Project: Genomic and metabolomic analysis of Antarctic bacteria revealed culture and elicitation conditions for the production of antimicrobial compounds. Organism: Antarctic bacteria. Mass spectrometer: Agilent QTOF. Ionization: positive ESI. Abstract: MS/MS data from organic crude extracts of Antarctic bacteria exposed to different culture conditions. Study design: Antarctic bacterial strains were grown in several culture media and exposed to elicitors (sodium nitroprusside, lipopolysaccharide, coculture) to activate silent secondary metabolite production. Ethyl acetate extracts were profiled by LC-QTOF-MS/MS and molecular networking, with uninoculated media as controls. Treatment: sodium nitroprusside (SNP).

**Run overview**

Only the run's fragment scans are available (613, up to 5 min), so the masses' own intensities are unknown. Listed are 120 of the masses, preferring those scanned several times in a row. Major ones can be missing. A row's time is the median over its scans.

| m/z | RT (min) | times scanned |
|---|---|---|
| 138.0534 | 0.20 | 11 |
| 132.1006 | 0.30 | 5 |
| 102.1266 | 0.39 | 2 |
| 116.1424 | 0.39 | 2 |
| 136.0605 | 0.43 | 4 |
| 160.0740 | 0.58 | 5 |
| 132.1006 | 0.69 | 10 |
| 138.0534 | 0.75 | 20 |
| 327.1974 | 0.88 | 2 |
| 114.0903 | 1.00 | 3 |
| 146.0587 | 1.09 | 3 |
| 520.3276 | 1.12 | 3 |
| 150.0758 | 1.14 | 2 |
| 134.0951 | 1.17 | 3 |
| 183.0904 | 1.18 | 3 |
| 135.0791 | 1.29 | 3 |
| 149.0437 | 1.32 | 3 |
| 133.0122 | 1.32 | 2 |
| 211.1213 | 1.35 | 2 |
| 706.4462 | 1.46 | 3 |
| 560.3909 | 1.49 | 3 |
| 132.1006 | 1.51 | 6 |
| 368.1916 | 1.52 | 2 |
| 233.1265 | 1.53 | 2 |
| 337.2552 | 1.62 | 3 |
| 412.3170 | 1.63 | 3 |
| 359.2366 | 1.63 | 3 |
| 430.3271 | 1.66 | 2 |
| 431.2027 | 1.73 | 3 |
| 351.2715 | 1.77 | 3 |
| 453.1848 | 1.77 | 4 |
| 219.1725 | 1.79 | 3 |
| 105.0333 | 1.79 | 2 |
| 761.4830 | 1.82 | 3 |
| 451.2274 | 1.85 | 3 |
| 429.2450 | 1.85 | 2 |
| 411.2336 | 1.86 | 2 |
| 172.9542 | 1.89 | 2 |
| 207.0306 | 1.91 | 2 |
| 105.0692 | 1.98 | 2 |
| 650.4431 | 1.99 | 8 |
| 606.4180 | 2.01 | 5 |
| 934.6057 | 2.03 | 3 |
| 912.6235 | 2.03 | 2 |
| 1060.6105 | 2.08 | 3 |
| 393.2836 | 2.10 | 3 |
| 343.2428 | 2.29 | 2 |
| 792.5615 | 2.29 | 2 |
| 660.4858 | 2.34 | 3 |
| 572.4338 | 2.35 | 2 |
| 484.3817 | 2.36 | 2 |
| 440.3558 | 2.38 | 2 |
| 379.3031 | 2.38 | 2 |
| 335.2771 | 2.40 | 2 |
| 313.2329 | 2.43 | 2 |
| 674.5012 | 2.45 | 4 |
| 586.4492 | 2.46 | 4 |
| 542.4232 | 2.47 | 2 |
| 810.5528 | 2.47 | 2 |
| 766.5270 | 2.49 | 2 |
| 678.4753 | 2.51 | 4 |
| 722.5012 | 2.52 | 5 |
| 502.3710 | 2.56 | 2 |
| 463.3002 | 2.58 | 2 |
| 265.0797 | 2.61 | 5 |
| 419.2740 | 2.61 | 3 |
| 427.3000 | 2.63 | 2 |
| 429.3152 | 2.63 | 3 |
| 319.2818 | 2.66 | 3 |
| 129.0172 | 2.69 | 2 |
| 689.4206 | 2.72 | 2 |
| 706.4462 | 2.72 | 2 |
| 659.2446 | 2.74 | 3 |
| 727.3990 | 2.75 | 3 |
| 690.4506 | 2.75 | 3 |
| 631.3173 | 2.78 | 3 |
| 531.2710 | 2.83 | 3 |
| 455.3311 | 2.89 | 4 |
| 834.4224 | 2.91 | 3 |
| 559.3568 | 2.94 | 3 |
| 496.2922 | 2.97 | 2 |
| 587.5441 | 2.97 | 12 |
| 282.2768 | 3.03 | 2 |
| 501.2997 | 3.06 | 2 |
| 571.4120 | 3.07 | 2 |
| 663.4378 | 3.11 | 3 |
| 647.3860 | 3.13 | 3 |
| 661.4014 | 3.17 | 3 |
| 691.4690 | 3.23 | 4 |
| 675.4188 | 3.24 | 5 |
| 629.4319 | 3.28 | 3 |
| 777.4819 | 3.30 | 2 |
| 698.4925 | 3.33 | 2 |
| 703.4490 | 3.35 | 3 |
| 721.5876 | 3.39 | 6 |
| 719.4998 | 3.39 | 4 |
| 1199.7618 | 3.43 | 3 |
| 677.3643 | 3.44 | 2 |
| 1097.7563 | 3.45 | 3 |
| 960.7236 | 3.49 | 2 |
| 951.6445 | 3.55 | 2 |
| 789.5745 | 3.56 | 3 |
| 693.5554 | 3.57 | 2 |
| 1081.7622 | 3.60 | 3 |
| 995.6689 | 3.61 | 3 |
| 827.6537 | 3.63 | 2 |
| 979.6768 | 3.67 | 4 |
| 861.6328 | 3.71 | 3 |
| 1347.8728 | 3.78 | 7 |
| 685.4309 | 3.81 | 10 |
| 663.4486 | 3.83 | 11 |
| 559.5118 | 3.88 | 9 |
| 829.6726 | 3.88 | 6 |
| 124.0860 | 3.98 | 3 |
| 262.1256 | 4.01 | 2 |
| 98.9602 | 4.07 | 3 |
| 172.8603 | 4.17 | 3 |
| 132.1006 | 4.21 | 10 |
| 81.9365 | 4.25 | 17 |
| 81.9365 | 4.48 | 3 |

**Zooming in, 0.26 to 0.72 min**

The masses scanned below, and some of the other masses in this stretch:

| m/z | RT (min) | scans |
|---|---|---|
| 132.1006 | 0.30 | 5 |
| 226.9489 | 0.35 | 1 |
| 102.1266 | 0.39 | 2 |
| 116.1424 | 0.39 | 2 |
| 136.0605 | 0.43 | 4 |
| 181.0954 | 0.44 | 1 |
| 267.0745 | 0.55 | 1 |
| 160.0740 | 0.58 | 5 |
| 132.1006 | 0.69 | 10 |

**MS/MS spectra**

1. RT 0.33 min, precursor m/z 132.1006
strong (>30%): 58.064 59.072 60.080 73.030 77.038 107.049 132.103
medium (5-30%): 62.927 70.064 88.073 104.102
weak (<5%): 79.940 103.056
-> Composition C6H14NO2+; not identified further. This scan alone may not settle the call. Estimated probability 0.98.
Peak formulas, by exact mass:
  58.064 C3H8N+
  60.080 C3H10N+
  70.064 C4H8N+
  132.103 precursor

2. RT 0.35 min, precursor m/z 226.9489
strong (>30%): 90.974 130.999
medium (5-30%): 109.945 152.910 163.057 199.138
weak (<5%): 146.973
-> Reads as salt cluster ion. This scan alone may not settle the call. Estimated probability 0.95.

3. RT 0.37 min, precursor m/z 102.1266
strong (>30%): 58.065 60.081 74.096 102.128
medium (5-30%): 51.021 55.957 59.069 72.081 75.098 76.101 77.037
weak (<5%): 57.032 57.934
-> Tentatively Triethylamine, CCN(CC)CC (C6H15N, [M+H]+). Estimated probability 0.57. Likely class: Organonitrogen compounds. This scan alone may not settle the call.
Peak formulas, by exact mass:
  58.065 C3H8N+
  60.081 C3H10N+
  72.081 C4H10N+
  74.096 C4H12N+
  102.128 precursor
Possible structures for C6H15N [M+H]+ (probability):
  Triethylamine, CCN(CC)CC, p=57%
  something else, p=43%

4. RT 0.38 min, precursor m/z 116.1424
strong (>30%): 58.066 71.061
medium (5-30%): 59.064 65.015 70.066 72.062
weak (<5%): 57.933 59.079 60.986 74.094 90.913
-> Ion C7H18N+, likely [M+H]+ of C7H17N; structure open. Estimated probability 0.85.
Peak formulas, by exact mass:
  58.066 C3H8N+
Possible structures for C7H17N [M+H]+ (probability):
  Tuaminoheptane, CCCCCC(C)N, p=44%
  Heptylamine, CCCCCCCN, p=5%
  Methylhexanamine, CCC(C)CC(C)N, p=5%
  something else, p=46%

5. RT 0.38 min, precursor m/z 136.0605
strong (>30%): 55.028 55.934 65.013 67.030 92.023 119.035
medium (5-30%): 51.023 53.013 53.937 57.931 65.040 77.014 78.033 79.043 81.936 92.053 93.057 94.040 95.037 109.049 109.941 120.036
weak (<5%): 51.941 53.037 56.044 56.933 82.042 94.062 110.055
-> Composition C5H6N5+; not identified further. This scan alone may not settle the call. Estimated probability 0.97.
Peak formulas, by exact mass:
  53.013 C2HN2+
  55.028 C2H3N2+
  65.013 C3HN2+
  67.030 C3H3N2+
  77.014 C4HN2+
  92.023 C4H2N3+
  94.040 C4H4N3+
  119.035 C5H3N4+

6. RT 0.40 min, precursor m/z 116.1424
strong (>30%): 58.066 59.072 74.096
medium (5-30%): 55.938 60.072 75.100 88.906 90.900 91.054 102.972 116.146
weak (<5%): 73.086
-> Ion C7H18N+, likely [M+H]+ of C7H17N; structure open. Estimated probability 0.86.
Peak formulas, by exact mass:
  58.066 C3H8N+
  74.096 C4H12N+

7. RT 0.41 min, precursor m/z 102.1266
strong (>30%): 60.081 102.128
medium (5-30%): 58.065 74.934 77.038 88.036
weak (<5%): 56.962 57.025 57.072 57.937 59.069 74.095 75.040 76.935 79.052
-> Composition C6H16N+; not identified further. This scan alone may not settle the call.

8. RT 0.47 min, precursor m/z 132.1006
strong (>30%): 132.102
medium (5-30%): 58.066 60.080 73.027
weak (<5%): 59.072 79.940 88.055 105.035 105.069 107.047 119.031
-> Ion C6H14NO2+, likely [M+H]+ of C6H13NO2; structure open. Estimated probability 0.86.
Peak formulas, by exact mass:
  58.066 C3H8N+
  60.080 C3H10N+
  73.027 C3H5O2+
  132.102 precursor
Possible structures for C6H13NO2 [M+H]+ (probability):
  Beta-alanine betaine, C[N+](C)(C)CCC(=O)[O-], p=54%
  something else, p=46%

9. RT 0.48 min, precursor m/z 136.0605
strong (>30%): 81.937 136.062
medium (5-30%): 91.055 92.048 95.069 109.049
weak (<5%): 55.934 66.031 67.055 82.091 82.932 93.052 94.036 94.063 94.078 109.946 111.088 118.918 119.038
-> Composition C5H6N5+; not identified further. This scan alone may not settle the call.

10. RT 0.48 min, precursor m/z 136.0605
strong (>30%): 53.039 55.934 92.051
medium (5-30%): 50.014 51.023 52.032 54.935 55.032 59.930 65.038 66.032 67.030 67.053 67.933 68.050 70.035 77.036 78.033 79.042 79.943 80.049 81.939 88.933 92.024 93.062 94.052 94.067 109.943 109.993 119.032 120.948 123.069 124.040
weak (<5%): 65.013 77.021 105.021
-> Best ion formula, uncertain: C5H6N5+. Some main peaks are unassigned, so the spectrum may be mixed.

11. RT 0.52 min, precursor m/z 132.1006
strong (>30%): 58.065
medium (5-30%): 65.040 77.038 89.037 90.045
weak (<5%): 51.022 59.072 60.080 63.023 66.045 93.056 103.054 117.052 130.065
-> Ion C6H14NO2+, likely [M+H]+ of C6H13NO2; structure open. Estimated probability 0.70.
Peak formulas, by exact mass:
  58.065 C3H8N+
Possible structures (probability):
  Alanine betaine, CC(C(=O)[O-])[N+](C)(C)C as [M+H]+, p=28%
  (2-methoxy-2-oxoethyl)-trimethylazanium, COC(=O)C[N+](C)(C)C as [M]+, p=7%
  Beta-alanine betaine, C[N+](C)(C)CCC(=O)[O-] as [M+H]+, p=4%
  (3-hydroxy-2-oxopropyl)-trimethylazanium, C[N+](C)(C)CC(=O)CO as [M]+, p=4%
  something else, p=57%

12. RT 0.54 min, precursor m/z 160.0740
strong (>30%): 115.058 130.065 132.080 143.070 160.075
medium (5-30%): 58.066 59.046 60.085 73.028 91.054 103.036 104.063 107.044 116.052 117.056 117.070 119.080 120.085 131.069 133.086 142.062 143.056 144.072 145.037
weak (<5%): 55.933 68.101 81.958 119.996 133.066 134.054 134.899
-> Tentatively quinolin-4-ylmethanol, OCc1ccnc2ccccc12 (C10H9NO, [M+H]+). This scan alone may not settle the call. Estimated probability 0.53.
Peak formulas, by exact mass:
  91.054 C7H7+
  117.070 C9H9+
  130.065 C9H8N+
  132.080 C9H10N+
  160.075 precursor
Possible structures for C10H9NO [M+H]+ (probability):
  quinolin-4-ylmethanol, OCc1ccnc2ccccc12, p=53%
  something else, p=47%

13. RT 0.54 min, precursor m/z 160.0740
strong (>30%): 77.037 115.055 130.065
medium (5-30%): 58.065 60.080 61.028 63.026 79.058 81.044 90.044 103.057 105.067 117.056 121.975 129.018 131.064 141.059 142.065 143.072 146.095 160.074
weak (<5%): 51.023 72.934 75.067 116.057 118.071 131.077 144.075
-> Tentatively quinolin-4-ylmethanol, OCc1ccnc2ccccc12 (C10H9NO, [M+H]+). This scan alone may not settle the call. Estimated probability 0.56.
Peak formulas, by exact mass:
  77.037 C6H5+
  115.055 C9H7+
  130.065 C9H8N+
  142.065 C10H8N+
  160.074 precursor
Possible structures for C10H9NO [M+H]+ (probability):
  quinolin-4-ylmethanol, OCc1ccnc2ccccc12, p=56%
  something else, p=44%

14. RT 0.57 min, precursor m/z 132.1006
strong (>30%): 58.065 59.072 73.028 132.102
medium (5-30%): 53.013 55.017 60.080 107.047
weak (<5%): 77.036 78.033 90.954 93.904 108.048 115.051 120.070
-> Ion C6H14NO2+, likely [M+H]+ of C6H13NO2; structure open. Estimated probability 0.90.
Peak formulas, by exact mass:
  55.017 C3H3O+
  58.065 C3H8N+
  60.080 C3H10N+
  73.028 C3H5O2+
  132.102 precursor
Possible structures for C6H13NO2 [M+H]+ (probability):
  Beta-alanine betaine, C[N+](C)(C)CCC(=O)[O-], p=55%
  something else, p=45%

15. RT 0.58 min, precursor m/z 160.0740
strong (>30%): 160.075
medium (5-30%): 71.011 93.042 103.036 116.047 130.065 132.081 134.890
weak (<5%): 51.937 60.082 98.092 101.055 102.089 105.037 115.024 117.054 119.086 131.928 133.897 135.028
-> Best ion formula, uncertain: C10H10NO+. This scan alone may not settle the call.

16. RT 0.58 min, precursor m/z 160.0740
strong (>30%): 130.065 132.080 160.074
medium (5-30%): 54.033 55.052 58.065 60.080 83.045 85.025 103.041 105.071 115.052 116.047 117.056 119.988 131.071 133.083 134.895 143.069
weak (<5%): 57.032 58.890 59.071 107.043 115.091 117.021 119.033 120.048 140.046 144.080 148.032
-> Composition C10H10NO+; not identified further. This scan alone may not settle the call.

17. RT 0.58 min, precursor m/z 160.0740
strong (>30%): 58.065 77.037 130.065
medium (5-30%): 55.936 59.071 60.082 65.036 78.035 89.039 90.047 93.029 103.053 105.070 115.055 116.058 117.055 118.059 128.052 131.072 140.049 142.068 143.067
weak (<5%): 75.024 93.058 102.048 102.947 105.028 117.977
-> [M+H]+ of C10H9NO; a weak lead is Indole-3-acetaldehyde, O=CCc1c[nH]c2ccccc12 or something close to it. Estimated probability 0.61.
Peak formulas, by exact mass:
  77.037 C6H5+
  78.035 C5H4N+
  89.039 C7H5+
  103.053 C8H7+
  105.070 C8H9+
  115.055 C9H7+
  130.065 C9H8N+
Possible structures for C10H9NO [M+H]+ (probability):
  Indole-3-acetaldehyde, O=CCc1c[nH]c2ccccc12, p=46%
  something else, p=54%

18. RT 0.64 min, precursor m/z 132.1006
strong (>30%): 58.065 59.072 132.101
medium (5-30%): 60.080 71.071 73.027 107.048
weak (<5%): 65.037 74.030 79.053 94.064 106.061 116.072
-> Ion C6H14NO2+, likely [M+H]+ of C6H13NO2; structure open. Estimated probability 0.89.
Peak formulas, by exact mass:
  58.065 C3H8N+
  60.080 C3H10N+
  65.037 C5H5+
  73.027 C3H5O2+
  132.101 precursor
Possible structures for C6H13NO2 [M+H]+ (probability):
  Beta-alanine betaine, C[N+](C)(C)CCC(=O)[O-], p=55%
  something else, p=45%

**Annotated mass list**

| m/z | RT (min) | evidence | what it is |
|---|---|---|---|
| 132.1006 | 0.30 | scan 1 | probably C6H14NO2+ |
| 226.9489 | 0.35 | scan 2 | probably a salt cluster ion |
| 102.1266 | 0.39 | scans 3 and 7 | tentatively Triethylamine, C6H15N [M+H]+, usually a lab contaminant |
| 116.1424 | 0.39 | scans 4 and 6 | probably C7H17N [M+H]+ |
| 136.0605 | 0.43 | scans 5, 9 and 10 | probably C5H6N5+ |
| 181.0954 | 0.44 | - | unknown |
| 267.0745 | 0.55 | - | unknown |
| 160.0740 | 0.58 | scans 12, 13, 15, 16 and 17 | tentatively quinolin-4-ylmethanol, C10H9NO [M+H]+ |
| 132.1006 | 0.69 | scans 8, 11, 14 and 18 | probably C6H13NO2 [M+H]+ |